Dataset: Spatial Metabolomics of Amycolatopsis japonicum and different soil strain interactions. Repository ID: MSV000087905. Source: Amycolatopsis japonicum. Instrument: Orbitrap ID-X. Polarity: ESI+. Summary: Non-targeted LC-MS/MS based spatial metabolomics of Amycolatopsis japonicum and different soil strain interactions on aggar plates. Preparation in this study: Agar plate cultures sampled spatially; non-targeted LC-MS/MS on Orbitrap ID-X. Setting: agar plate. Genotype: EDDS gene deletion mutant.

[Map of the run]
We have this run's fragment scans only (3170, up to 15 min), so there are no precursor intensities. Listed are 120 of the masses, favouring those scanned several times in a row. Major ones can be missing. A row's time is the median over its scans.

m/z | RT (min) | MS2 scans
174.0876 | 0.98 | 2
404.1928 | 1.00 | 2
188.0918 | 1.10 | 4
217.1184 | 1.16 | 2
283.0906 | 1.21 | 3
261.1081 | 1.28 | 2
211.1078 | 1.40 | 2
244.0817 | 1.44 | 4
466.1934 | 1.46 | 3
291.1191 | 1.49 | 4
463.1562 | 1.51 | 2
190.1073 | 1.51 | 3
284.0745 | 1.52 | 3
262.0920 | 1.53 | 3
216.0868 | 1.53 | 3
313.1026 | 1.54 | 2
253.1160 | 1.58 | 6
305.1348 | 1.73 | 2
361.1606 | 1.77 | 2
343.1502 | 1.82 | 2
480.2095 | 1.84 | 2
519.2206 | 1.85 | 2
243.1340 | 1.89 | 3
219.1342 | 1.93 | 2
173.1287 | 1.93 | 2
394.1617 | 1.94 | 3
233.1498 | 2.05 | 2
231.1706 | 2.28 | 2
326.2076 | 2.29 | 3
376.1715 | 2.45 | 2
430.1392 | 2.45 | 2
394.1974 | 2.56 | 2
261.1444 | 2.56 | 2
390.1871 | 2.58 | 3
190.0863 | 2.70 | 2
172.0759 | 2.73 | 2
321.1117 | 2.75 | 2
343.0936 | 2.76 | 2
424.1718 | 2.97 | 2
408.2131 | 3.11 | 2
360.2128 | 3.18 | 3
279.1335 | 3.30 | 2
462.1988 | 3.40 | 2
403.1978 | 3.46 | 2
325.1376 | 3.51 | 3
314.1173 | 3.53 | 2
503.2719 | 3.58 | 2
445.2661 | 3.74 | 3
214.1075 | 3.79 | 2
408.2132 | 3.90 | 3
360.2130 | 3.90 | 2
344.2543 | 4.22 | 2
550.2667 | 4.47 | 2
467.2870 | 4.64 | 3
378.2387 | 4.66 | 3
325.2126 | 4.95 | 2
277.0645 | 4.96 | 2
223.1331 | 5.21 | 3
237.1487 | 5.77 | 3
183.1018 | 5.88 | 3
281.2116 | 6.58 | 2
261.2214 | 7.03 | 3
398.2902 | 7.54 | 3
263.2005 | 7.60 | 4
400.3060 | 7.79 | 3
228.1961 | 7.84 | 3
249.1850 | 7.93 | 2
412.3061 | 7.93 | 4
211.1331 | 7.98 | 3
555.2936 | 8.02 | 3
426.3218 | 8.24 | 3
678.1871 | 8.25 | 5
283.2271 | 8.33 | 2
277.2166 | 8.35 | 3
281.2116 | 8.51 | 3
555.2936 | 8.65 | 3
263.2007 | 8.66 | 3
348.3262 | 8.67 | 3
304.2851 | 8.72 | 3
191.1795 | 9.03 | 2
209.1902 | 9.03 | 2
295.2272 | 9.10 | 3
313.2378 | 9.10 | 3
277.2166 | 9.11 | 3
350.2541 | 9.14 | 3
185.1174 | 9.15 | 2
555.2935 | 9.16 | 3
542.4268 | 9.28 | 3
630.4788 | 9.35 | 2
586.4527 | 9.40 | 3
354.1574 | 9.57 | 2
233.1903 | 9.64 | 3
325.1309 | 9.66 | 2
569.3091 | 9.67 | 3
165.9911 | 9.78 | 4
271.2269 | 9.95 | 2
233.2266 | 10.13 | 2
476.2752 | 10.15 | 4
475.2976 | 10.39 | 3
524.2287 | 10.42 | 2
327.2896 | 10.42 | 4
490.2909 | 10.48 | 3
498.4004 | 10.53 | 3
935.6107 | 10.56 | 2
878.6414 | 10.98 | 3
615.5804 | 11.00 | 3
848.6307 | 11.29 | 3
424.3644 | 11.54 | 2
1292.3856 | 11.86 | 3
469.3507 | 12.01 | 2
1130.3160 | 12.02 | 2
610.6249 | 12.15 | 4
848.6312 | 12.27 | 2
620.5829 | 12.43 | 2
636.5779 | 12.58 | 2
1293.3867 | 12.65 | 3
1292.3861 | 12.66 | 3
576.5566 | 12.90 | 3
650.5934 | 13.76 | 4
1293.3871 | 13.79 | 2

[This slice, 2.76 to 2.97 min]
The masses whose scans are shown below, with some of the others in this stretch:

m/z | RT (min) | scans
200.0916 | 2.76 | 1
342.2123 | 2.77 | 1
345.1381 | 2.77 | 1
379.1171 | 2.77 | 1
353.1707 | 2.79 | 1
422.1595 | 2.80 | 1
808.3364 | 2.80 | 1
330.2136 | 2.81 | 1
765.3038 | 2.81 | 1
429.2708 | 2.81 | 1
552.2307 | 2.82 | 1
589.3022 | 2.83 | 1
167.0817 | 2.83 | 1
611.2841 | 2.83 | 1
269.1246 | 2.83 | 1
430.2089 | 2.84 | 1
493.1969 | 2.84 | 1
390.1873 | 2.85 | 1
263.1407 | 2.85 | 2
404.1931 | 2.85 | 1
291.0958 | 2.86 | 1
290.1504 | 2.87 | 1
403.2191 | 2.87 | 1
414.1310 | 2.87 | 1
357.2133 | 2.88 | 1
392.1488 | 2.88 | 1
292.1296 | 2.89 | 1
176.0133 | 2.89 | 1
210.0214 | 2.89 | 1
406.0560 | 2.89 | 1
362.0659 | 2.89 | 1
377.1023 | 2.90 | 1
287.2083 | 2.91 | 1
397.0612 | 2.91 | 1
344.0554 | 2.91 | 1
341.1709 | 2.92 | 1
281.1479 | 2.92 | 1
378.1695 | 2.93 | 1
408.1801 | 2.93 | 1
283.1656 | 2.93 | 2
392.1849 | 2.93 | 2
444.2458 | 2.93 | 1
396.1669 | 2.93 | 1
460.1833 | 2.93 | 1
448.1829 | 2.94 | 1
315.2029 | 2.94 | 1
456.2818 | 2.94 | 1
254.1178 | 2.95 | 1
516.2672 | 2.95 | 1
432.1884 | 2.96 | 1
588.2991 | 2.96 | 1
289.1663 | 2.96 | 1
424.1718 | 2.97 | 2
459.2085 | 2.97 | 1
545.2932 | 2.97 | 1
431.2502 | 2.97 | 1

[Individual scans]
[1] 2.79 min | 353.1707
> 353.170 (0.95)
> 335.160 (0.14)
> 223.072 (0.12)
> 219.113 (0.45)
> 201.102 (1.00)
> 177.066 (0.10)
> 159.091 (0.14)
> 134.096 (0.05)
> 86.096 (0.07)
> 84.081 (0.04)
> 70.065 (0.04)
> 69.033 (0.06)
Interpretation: Likely formula C17H24N2O6 ([M+H]+, ion C17H25N2O6+). Estimated probability 0.90.
Peaks: m/z 69.033 C4H5O+; m/z 70.065 C4H8N+; m/z 84.081 C5H10N+; m/z 86.096 C5H12N+; m/z 134.096 C9H12N+; m/z 159.091 C10H11N2+; m/z 177.066 C9H9N2O2+; m/z 201.102 C12H13N2O+; m/z 219.113 C12H15N2O2+; m/z 223.072 C10H11N2O4+; m/z 335.160 C17H23N2O5+ (loss of H2O); m/z 353.170 C17H25N2O6+ precursor

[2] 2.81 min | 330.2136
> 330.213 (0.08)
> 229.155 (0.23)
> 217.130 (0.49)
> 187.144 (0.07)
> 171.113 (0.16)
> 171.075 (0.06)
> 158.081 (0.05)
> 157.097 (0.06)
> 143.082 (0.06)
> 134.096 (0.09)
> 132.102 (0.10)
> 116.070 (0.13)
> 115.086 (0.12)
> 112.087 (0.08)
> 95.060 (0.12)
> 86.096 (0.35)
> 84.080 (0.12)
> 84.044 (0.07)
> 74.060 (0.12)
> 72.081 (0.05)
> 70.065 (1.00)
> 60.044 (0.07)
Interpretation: Likely formula C14H27N5O4 ([M+H]+, ion C14H28N5O4+). Estimated probability 0.97. Likely class: Carboxylic acids and derivatives.
Peaks: m/z 60.044 C2H6NO+; m/z 70.065 C4H8N+; m/z 72.081 C4H10N+; m/z 74.060 C3H8NO+; m/z 84.044 C4H6NO+; m/z 84.080 C5H10N+; m/z 86.096 C5H12N+; m/z 95.060 C5H7N2+; m/z 112.087 C5H10N3+; m/z 115.086 C5H11N2O+; m/z 116.070 C5H10NO2+; m/z 132.102 C6H14NO2+; m/z 134.096 C9H12N+; m/z 143.082 C6H11N2O2+; m/z 157.097 C7H13N2O2+; m/z 158.081 C7H12NO3+; m/z 171.075 C7H11N2O3+; m/z 171.113 C8H15N2O2+; m/z 187.144 C9H19N2O2+; m/z 217.130 C8H17N4O3+; m/z 229.155 C11H21N2O3+; m/z 330.213 C14H28N5O4+ precursor

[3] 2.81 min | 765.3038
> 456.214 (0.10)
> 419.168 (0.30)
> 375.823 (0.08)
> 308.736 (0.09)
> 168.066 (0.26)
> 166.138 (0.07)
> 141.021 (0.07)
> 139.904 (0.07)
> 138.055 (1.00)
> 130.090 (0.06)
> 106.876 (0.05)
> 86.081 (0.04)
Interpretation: By mass alone: 168.066 C8H10NO3+, 138.055 C7H8NO2+. No formula scored well. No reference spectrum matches.

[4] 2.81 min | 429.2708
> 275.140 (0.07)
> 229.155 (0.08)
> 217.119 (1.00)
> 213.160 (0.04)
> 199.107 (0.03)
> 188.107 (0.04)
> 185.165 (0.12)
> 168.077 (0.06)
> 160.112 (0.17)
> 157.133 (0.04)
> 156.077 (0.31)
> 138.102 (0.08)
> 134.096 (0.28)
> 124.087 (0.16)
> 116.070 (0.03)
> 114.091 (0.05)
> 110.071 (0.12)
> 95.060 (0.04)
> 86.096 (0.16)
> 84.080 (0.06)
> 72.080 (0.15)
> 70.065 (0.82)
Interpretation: Likely formula C20H36N4O6 ([M+H]+, ion C20H37N4O6+). Estimated probability 0.93. Likely class: Polypeptides.
Peaks: m/z 70.065 C4H8N+; m/z 72.080 C4H10N+; m/z 84.080 C5H10N+; m/z 86.096 C5H12N+; m/z 95.060 C5H7N2+; m/z 110.071 C5H8N3+; m/z 114.091 C6H12NO+; m/z 124.087 C6H10N3+; m/z 134.096 C9H12N+; m/z 138.102 C7H12N3+; m/z 156.077 C6H10N3O2+; m/z 160.112 C11H14N+; m/z 168.077 C7H10N3O2+; m/z 185.165 C10H21N2O+; m/z 188.107 C12H14NO+; m/z 213.160 C11H21N2O2+; m/z 217.119 C9H17N2O4+; m/z 229.155 C11H21N2O3+

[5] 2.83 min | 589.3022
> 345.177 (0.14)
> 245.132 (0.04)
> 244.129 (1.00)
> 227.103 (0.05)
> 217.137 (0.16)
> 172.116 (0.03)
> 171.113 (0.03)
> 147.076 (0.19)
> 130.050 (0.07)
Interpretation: Likely formula C25H44N6O8S ([M+H]+, ion C25H45N6O8S+). Estimated probability 1.00. Likely class: Polypeptides.
Peaks: m/z 130.050 C5H8NO3+; m/z 147.076 C5H11N2O3+; m/z 217.137 C10H21N2OS+; m/z 244.129 C10H18N3O4+; m/z 345.177 C14H25N4O6+

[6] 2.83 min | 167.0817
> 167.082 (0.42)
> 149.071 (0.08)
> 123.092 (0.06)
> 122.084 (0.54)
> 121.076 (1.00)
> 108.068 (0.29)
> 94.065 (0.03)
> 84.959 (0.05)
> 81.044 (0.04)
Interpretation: Likely formula C8H10N2O2 ([M+H]+, ion C8H11N2O2+). Estimated probability 0.99.
Peaks: m/z 81.044 C4H5N2+ (loss of C4H6O2); m/z 108.068 C6H8N2+•; m/z 121.076 C7H9N2+ (loss of CH2O2); m/z 122.084 C7H10N2+•; m/z 123.092 C7H11N2+ (loss of CO2); m/z 149.071 C8H9N2O+ (loss of H2O); m/z 167.082 C8H11N2O2+ precursor

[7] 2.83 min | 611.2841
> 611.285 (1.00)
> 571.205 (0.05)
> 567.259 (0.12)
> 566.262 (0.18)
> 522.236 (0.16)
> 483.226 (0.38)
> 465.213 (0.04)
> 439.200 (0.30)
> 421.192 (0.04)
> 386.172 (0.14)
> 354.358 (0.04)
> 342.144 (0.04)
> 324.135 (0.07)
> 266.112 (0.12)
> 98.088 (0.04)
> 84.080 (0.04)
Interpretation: Comes out with scan 5, and together they fit one molecule, C25H44N6O8S, as [M+H]+ there and [M+Na]+ here. So this ion is probably C25H44N6NaO8S+.
Peaks: m/z 84.080 C5H10N+; m/z 342.144 C10H24N5O6S+; m/z 439.200 C20H31N4O5S+; m/z 483.226 C22H35N4O6S+; m/z 522.236 C22H37N5NaO6S+ (loss of C3H7NO2); m/z 566.262 C24H41N5NaO7S+ (loss of CH3NO); m/z 611.285 C25H44N6NaO8S+ precursor

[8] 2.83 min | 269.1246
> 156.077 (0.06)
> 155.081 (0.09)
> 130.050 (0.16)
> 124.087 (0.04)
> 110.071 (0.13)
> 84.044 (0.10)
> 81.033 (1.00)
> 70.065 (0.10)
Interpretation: Likely formula C11H16N4O4 ([M+H]+, ion C11H17N4O4+). Estimated probability 0.94. Likely class: Carboxylic acids and derivatives.
Peaks: m/z 70.065 C4H8N+; m/z 81.033 C5H5O+; m/z 84.044 C4H6NO+; m/z 110.071 C5H8N3+; m/z 130.050 C5H8NO3+; m/z 155.081 C7H11N2O2+; m/z 156.077 C6H10N3O2+
Structure candidates for C11H16N4O4 [M+H]+, most likely first: Histidylhydroxyproline, NC(Cc1c[nH]cn1)C(=O)N1CC(O)CC1C(=O)O: 0.12; other: 0.88

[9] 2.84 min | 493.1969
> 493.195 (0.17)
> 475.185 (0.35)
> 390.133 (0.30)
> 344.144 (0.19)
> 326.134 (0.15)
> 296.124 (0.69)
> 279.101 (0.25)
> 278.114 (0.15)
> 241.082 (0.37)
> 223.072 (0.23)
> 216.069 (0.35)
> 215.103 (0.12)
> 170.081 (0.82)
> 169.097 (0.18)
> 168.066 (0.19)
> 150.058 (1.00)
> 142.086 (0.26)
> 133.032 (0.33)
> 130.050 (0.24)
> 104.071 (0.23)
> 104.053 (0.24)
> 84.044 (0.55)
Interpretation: Likely formula C19H32N4O9S ([M+H]+, ion C19H33N4O9S+). Estimated probability 0.93. Likely class: Carboxylic acids and derivatives.
Peaks: m/z 84.044 C4H6NO+; m/z 104.053 C4H10NS+; m/z 104.071 C4H10NO2+; m/z 130.050 C5H8NO3+; m/z 133.032 C5H9O2S+; m/z 142.086 C7H12NO2+; m/z 150.058 C5H12NO2S+; m/z 168.066 C8H10NO3+; m/z 169.097 C8H13N2O2+; m/z 170.081 C8H12NO3+; m/z 215.103 C9H15N2O4+; m/z 216.069 C9H14NO3S+; m/z 223.072 C10H11N2O4+; m/z 241.082 C10H13N2O5+; m/z 278.114 C13H16N3O4+; m/z 296.124 C13H18N3O5+; m/z 326.134 C14H20N3O6+; m/z 344.144 C14H22N3O7+; m/z 390.133 C15H24N3O7S+; m/z 475.185 C19H31N4O8S+ (loss of H2O); m/z 493.195 C19H33N4O9S+ precursor

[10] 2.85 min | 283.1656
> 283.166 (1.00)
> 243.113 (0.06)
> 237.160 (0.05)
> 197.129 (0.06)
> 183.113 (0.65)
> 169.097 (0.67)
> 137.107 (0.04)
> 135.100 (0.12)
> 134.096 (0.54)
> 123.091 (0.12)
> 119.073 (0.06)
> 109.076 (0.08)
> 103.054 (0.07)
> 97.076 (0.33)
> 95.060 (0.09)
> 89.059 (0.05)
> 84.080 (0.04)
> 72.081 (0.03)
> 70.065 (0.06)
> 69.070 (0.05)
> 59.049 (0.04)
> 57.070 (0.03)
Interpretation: Tentative composition C14H23N2O4+. Estimated probability 0.65.
Peaks: m/z 57.070 C4H9+; m/z 59.049 C3H7O+; m/z 69.070 C5H9+; m/z 70.065 C4H8N+; m/z 72.081 C4H10N+; m/z 84.080 C5H10N+; m/z 95.060 C5H7N2+; m/z 97.076 C5H9N2+; m/z 103.054 C8H7+; m/z 109.076 C6H9N2+; m/z 123.091 C7H11N2+; m/z 134.096 C9H12N+; m/z 169.097 C8H13N2O2+; m/z 183.113 C9H15N2O2+; m/z 197.129 C10H17N2O2+ (loss of C4H6O2); m/z 237.160 C13H21N2O2+ (loss of CH2O2); m/z 283.166 C14H23N2O4+ precursor

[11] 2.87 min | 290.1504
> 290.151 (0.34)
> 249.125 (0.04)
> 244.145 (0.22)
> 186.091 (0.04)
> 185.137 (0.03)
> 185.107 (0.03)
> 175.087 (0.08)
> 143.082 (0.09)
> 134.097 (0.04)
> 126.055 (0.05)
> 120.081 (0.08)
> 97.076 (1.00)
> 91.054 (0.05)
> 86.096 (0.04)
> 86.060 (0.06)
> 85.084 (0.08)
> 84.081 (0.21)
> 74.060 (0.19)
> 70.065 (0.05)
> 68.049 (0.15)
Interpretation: Likely formula C15H19N3O3 ([M+H]+, ion C15H20N3O3+). Estimated probability 0.81. Likely class: Carboxylic acids and derivatives.
Peaks: m/z 68.049 C4H6N+; m/z 70.065 C4H8N+; m/z 74.060 C3H8NO+; m/z 84.081 C5H10N+; m/z 86.060 C4H8NO+; m/z 86.096 C5H12N+; m/z 91.054 C7H7+; m/z 97.076 C5H9N2+; m/z 120.081 C8H10N+; m/z 126.055 C6H8NO2+; m/z 143.082 C6H11N2O2+; m/z 175.087 C10H11N2O+; m/z 244.145 C14H18N3O+ (loss of CH2O2); m/z 290.151 C15H20N3O3+ precursor
Structure candidates for C15H19N3O3 [M+H]+, most likely first: CC1=NCCC(C(=O)NC(Cc2ccccc2)C(=O)O)N1 (in silico): 0.12; other: 0.88

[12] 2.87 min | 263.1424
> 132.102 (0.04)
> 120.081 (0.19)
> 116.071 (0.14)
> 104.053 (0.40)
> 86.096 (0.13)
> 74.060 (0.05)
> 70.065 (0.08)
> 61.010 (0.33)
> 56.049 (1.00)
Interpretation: Likely formula C11H22N2O3S ([M+H]+, ion C11H23N2O3S+). Estimated probability 0.98. Likely class: Carboxylic acids and derivatives.
Peaks: m/z 56.049 C3H6N+; m/z 61.010 C2H5S+; m/z 70.065 C4H8N+; m/z 74.060 C3H8NO+; m/z 86.096 C5H12N+; m/z 104.053 C4H10NS+; m/z 116.071 C5H10NO2+; m/z 120.081 C8H10N+

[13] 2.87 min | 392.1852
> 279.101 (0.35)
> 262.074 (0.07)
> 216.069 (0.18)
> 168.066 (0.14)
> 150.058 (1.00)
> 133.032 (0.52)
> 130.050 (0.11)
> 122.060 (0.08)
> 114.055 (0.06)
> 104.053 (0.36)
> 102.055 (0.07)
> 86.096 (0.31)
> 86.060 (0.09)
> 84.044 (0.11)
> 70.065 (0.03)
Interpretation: Likely formula C16H29N3O6S ([M+H]+, ion C16H30N3O6S+). Estimated probability 1.00. Likely class: Carboxylic acids and derivatives.
Peaks: m/z 84.044 C4H6NO+; m/z 86.060 C4H8NO+; m/z 86.096 C5H12N+; m/z 102.055 C4H8NO2+; m/z 104.053 C4H10NS+; m/z 114.055 C5H8NO2+; m/z 122.060 C7H8NO+; m/z 130.050 C5H8NO3+; m/z 133.032 C5H9O2S+; m/z 150.058 C5H12NO2S+; m/z 168.066 C8H10NO3+; m/z 216.069 C9H14NO3S+; m/z 262.074 C10H16NO5S+; m/z 279.101 C10H19N2O5S+
Structure candidates for C16H29N3O6S [M+H]+, most likely first: CCC(C)C(N)C(=O)NC(CCC(=O)NC(CCSC)C(=O)O)C(=O)O (in silico): 0.08; CSCCC(NC(=O)CCC(NC(=O)C(N)CC(C)C)C(=O)O)C(=O)O (in silico): 0.06; other: 0.86

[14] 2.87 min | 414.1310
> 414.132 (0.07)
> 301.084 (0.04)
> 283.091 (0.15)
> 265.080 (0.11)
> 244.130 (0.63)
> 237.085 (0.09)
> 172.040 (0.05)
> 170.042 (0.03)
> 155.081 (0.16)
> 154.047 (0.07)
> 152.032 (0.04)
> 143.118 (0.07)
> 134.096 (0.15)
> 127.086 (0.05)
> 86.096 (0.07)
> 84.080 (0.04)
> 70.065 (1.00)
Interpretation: Likely formula C15H25N3O7S ([M+Na]+, ion C15H25N3NaO7S+). Estimated probability 0.89. Likely class: Carboxylic acids and derivatives. This ion alone may not settle the call.
Peaks: m/z 70.065 C4H8N+; m/z 84.080 C5H10N+; m/z 86.096 C5H12N+; m/z 127.086 C6H11N2O+; m/z 134.096 C9H12N+; m/z 143.118 C7H15N2O+; m/z 152.032 C5H7NNaO3+; m/z 154.047 C5H9NNaO3+; m/z 155.081 C7H11N2O2+; m/z 237.085 C9H14N2NaO4+; m/z 244.130 C10H18N3O4+; m/z 265.080 C10H14N2NaO5+; m/z 414.132 C15H25N3NaO7S+ precursor

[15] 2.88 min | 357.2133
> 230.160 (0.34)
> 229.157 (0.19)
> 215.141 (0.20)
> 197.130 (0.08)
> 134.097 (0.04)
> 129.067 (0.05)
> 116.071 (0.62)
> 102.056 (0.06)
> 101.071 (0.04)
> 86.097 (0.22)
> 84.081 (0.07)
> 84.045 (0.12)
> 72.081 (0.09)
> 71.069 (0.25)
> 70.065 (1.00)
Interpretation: Likely formula C16H28N4O5 ([M+H]+, ion C16H29N4O5+). Estimated probability 0.80.
Peaks: m/z 70.065 C4H8N+; m/z 72.081 C4H10N+; m/z 84.045 C4H6NO+; m/z 84.081 C5H10N+; m/z 86.097 C5H12N+; m/z 101.071 C4H9N2O+; m/z 102.056 C4H8NO2+; m/z 116.071 C5H10NO2+; m/z 215.141 C13H17N3+•; m/z 229.157 C14H19N3+•
Structure candidates for C16H28N4O5 [M+H]+, most likely first: Gln-Ile-Pro, CCC(C)C(NC(=O)C(N)CCC(N)=O)C(=O)N1CCCC1C(=O)O: 0.08; Gln-Leu-Pro, CC(C)CC(NC(=O)C(N)CCC(N)=O)C(=O)N1CCCC1C(=O)O: 0.08; Ile-Gln-Pro, CCC(C)C(N)C(=O)NC(CCC(N)=O)C(=O)N1CCCC1C(=O)O: 0.04; other: 0.80

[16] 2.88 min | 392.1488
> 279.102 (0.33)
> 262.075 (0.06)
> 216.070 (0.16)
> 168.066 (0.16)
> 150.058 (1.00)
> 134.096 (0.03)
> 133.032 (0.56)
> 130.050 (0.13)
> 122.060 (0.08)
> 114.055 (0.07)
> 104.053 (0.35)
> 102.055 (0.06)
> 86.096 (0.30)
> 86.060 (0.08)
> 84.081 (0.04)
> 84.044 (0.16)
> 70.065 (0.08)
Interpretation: Elutes with scan 14, and the two masses fit one molecule, C15H25N3O7S, as [M+Na]+ there and [M+H]+ here. That would make the ion C15H26N3O7S+.
Peaks: m/z 70.065 C4H8N+; m/z 84.044 C4H6NO+; m/z 86.060 C4H8NO+; m/z 86.096 C5H12N+; m/z 102.055 C4H8NO2+; m/z 104.053 C4H10NS+; m/z 114.055 C5H8NO2+; m/z 122.060 C7H8NO+; m/z 130.050 C5H8NO3+; m/z 133.032 C5H9O2S+; m/z 150.058 C5H12NO2S+; m/z 168.066 C8H10NO3+; m/z 216.070 C9H14NO3S+; m/z 262.075 C10H16NO5S+
Structure candidates for C15H25N3O7S [M+H]+, most likely first: CSCCC(NC(=O)CCC(NC(=O)C(C)NC(C)=O)C(=O)O)C(=O)O (in silico): 0.16; other: 0.84

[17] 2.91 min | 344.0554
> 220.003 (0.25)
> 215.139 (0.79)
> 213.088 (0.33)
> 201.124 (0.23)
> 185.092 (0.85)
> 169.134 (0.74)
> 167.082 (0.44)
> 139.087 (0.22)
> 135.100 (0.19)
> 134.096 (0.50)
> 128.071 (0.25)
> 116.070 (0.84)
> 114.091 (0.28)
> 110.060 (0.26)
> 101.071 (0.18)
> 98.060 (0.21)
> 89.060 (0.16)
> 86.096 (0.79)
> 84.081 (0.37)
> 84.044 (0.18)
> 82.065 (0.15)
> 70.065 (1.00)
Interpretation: By mass alone: 167.082 C8H11N2O2+, 139.087 C7H11N2O+, 134.096 C9H12N+, 128.071 C6H10NO2+, 116.070 C5H10NO2+, 114.091 C6H12NO+, 110.060 C6H8NO+, 101.071 C4H9N2O+, 98.060 C5H8NO+, 89.060 C4H9O2+, 86.096 C5H12N+, 84.081 C5H10N+, 84.044 C4H6NO+, 82.065 C5H8N+, 70.065 C4H8N+. Candidate ion formulas, none certain: C12H14N3O7S+, score 0.25. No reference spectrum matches.

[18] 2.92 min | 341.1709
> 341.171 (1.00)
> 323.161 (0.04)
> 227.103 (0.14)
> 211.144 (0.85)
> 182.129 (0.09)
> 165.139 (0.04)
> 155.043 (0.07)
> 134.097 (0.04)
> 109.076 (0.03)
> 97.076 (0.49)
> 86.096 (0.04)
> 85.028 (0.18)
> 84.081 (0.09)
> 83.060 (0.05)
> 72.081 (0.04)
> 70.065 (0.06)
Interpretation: Ion formula C16H25N2O6+; adduct and structure open. Estimated probability 0.99. Likely class: Carboxylic acids and derivatives.
Peaks: m/z 70.065 C4H8N+; m/z 72.081 C4H10N+; m/z 83.060 C4H7N2+; m/z 84.081 C5H10N+; m/z 85.028 C4H5O2+; m/z 86.096 C5H12N+; m/z 97.076 C5H9N2+; m/z 134.097 C9H12N+; m/z 165.139 C10H17N2+; m/z 211.144 C11H19N2O2+; m/z 227.103 C10H15N2O4+; m/z 323.161 C16H23N2O5+ (loss of H2O); m/z 341.171 C16H25N2O6+ precursor

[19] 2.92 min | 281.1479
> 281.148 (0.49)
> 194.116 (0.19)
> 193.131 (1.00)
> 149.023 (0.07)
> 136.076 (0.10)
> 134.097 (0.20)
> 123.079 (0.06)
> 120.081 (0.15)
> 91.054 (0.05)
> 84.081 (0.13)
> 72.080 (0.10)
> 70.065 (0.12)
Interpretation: Likely formula C12H22N2O4 ([M+Na]+, ion C12H22N2NaO4+). Estimated probability 0.97. Likely class: Carboxylic acids and derivatives.
Peaks: m/z 70.065 C4H8N+; m/z 72.080 C4H10N+; m/z 84.081 C5H10N+; m/z 91.054 C7H7+; m/z 120.081 C8H10N+; m/z 123.079 C8H11O+; m/z 134.097 C9H12N+; m/z 136.076 C8H10NO+; m/z 149.023 C8H5O3+; m/z 193.131 C9H18N2NaO+ (loss of C3H4O3); m/z 194.116 C9H17NNaO2+ (loss of C3H5NO2); m/z 281.148 C12H22N2NaO4+ precursor
Structure candidates for C12H22N2O4 [M+Na]+, most likely first: CCCC(=O)NCCCCC(NC(C)=O)C(=O)O (in silico): 0.12; CC(=O)NCCCCCCC(NC(C)=O)C(=O)O (in silico): 0.03; other: 0.85

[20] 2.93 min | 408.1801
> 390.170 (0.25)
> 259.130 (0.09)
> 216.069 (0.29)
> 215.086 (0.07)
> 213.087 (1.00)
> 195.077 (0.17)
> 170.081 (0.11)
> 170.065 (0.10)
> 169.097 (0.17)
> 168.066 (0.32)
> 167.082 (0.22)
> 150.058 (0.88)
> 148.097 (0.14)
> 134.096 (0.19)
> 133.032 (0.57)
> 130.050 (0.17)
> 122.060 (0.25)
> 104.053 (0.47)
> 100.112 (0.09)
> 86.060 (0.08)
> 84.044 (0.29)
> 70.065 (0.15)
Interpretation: Likely formula C16H29N3O7S ([M+H]+, ion C16H30N3O7S+). Estimated probability 0.92. Likely class: Carboxylic acids and derivatives.
Peaks: m/z 70.065 C4H8N+; m/z 84.044 C4H6NO+; m/z 86.060 C4H8NO+; m/z 100.112 C6H14N+; m/z 104.053 C4H10NS+; m/z 122.060 C7H8NO+; m/z 130.050 C5H8NO3+; m/z 133.032 C5H9O2S+; m/z 134.096 C9H12N+; m/z 148.097 C6H14NO3+; m/z 150.058 C5H12NO2S+; m/z 167.082 C8H11N2O2+; m/z 168.066 C8H10NO3+; m/z 169.097 C8H13N2O2+; m/z 170.065 C4H12NO6+; m/z 170.081 C8H12NO3+; m/z 195.077 C9H11N2O3+; m/z 213.087 C9H13N2O4+; m/z 215.086 C5H15N2O7+; m/z 216.069 C9H14NO3S+; m/z 390.170 C16H28N3O6S+ (loss of H2O)

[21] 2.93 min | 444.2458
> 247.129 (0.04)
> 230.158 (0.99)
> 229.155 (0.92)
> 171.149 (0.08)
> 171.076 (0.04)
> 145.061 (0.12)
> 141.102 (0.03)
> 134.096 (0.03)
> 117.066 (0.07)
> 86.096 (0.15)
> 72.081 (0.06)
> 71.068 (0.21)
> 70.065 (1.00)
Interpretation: Likely formula C19H33N5O7 ([M+H]+, ion C19H34N5O7+). Estimated probability 0.94. Likely class: Polypeptides.
Peaks: m/z 70.065 C4H8N+; m/z 72.081 C4H10N+; m/z 86.096 C5H12N+; m/z 117.066 C4H9N2O2+; m/z 145.061 C5H9N2O3+; m/z 171.149 C9H19N2O+; m/z 229.155 C11H21N2O3+

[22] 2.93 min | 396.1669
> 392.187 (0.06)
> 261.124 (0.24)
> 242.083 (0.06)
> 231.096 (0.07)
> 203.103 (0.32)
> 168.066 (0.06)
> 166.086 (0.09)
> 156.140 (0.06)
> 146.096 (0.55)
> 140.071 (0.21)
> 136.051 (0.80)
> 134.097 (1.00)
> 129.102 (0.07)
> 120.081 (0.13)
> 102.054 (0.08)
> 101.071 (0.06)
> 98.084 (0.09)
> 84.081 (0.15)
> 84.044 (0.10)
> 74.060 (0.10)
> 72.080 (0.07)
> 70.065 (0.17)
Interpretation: Likely formula C20H21N5O4 ([M+H]+, ion C20H22N5O4+). Estimated probability 0.80.
Peaks: m/z 70.065 C4H8N+; m/z 72.080 C4H10N+; m/z 74.060 C3H8NO+; m/z 84.044 C4H6NO+; m/z 84.081 C5H10N+; m/z 101.071 C4H9N2O+; m/z 102.054 C4H8NO2+; m/z 120.081 C8H10N+; m/z 129.102 C6H13N2O+; m/z 134.097 C9H12N+; m/z 136.051 C6H6N3O+; m/z 140.071 C7H10NO2+; m/z 146.096 C10H12N+; m/z 166.086 C9H12NO2+; m/z 168.066 C8H10NO3+; m/z 203.103 C8H15N2O4+; m/z 261.124 C14H17N2O3+

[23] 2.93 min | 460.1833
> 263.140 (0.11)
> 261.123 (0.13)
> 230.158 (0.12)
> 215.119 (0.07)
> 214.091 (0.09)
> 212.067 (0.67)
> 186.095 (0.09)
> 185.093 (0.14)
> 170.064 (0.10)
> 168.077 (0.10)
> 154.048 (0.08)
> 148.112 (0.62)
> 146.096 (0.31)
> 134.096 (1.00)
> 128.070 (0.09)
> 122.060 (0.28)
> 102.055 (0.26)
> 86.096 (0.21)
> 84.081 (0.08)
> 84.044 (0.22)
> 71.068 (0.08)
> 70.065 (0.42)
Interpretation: By mass alone: 168.077 C7H10N3O2+, 148.112 C10H14N+, 146.096 C10H12N+, 134.096 C9H12N+, 128.070 C6H10NO2+, 122.060 C7H8NO+, 102.055 C4H8NO2+, 86.096 C5H12N+, 84.081 C5H10N+, 84.044 C4H6NO+, 70.065 C4H8N+. No formula scored well. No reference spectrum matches.

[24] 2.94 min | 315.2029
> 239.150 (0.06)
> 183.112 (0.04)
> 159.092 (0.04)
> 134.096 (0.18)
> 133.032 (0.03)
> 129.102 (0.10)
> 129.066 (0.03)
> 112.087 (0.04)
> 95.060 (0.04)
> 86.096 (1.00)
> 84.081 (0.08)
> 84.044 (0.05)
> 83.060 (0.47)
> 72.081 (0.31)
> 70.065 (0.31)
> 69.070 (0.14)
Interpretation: Tentative composition C14H27N4O4+. Estimated probability 0.51.
Peaks: m/z 69.070 C5H9+; m/z 70.065 C4H8N+; m/z 72.081 C4H10N+; m/z 83.060 C4H7N2+; m/z 84.044 C4H6NO+; m/z 84.081 C5H10N+; m/z 86.096 C5H12N+; m/z 112.087 C5H10N3+; m/z 129.102 C6H13N2O+; m/z 134.096 C9H12N+; m/z 159.092 C10H11N2+; m/z 183.112 C9H15N2O2+; m/z 239.150 C11H19N4O2+ (loss of C3H8O2)

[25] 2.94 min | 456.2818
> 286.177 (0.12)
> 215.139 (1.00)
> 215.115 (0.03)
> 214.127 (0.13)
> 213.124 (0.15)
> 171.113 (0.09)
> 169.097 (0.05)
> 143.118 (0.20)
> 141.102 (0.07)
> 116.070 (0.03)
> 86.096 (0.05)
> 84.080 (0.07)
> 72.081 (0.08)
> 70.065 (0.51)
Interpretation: [M+H]+ of C21H37N5O6; a weak lead is CC(N)C(=O)NC(C)C(=O)N1CCCC1C(=O)NC(C(=O)NC(C(=O)O)C(C)C)C(C)C or something close to it. Estimated probability 0.51. Likely class: Polypeptides.
Peaks: m/z 70.065 C4H8N+; m/z 72.081 C4H10N+; m/z 84.080 C5H10N+; m/z 86.096 C5H12N+; m/z 141.102 C7H13N2O+; m/z 143.118 C7H15N2O+; m/z 169.097 C8H13N2O2+; m/z 171.113 C8H15N2O2+; m/z 213.124 C10H17N2O3+; m/z 215.139 C10H19N2O3+

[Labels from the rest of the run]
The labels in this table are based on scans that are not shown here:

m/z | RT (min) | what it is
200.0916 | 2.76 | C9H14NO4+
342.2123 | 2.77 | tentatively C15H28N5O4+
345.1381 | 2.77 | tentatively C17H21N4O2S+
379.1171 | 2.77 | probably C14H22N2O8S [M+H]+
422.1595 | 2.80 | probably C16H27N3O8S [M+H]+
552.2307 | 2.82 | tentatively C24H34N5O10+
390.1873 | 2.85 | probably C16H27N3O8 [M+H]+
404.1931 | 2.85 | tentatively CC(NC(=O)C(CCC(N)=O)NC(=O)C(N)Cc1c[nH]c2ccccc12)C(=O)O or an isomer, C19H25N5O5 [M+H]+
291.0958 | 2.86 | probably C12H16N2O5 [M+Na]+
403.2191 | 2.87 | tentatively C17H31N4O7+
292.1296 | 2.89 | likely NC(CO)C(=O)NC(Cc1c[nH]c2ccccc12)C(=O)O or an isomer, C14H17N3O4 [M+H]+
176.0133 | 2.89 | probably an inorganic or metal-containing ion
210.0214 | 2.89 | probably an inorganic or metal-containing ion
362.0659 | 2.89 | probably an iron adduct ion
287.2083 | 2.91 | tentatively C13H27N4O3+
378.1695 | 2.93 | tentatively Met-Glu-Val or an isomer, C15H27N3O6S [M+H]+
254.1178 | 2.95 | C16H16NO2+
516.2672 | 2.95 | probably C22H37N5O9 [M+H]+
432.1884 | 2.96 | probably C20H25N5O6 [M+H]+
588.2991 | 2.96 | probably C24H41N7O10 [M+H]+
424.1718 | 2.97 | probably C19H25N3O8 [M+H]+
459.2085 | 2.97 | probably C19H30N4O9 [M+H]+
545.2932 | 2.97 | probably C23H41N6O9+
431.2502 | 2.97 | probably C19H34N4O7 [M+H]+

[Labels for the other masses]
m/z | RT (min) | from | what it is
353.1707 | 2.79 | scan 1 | probably C17H24N2O6 [M+H]+
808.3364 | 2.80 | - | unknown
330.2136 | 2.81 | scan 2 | probably C14H27N5O4 [M+H]+
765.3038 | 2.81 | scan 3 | unknown
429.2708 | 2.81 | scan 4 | probably C20H36N4O6 [M+H]+
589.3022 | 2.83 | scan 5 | probably C25H44N6O8S [M+H]+
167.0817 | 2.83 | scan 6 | probably C8H10N2O2 [M+H]+
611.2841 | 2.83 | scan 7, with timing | probably [M+Na]+ of the molecule that gives 589.3022 (C25H44N6O8S)
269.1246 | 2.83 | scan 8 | probably C11H16N4O4 [M+H]+
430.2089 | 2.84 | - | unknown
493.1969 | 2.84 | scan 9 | probably C19H32N4O9S [M+H]+
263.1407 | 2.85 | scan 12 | probably C11H22N2O3S [M+H]+
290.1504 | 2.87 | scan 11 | probably C15H19N3O3 [M+H]+
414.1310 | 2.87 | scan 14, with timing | probably [M+Na]+ of the molecule that gives 392.1488 (C15H25N3O7S)
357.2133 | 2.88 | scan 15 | probably C16H28N4O5 [M+H]+
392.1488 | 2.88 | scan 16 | probably C15H25N3O7S [M+H]+
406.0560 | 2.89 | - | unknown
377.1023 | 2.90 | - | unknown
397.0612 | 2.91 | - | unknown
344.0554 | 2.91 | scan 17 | unknown
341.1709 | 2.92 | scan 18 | C16H25N2O6+
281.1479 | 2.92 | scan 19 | probably C12H22N2O4 [M+Na]+
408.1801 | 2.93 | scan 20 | probably C16H29N3O7S [M+H]+
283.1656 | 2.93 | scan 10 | tentatively C14H23N2O4+
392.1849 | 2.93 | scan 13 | probably C16H29N3O6S [M+H]+
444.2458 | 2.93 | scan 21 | probably C19H33N5O7 [M+H]+
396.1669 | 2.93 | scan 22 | probably C20H21N5O4 [M+H]+
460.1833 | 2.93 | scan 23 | unknown
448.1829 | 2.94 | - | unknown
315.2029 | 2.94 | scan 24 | tentatively C14H27N4O4+
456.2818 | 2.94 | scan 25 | tentatively CC(N)C(=O)NC(C)C(=O)N1CCCC1C(=O)NC(C(=O)NC(C(=O)O)C(C)C)C(C)C or an isomer, C21H37N5O6 [M+H]+
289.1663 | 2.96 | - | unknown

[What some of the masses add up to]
- At 2.83 min, 2 masses probably come from one molecule, C25H44N6O8S: 589.3022 [M+H]+ and 611.2841 [M+Na]+.
- At 2.88 min, 2 masses probably come from one molecule, C15H25N3O7S: 392.1488 [M+H]+ and 414.1310 [M+Na]+.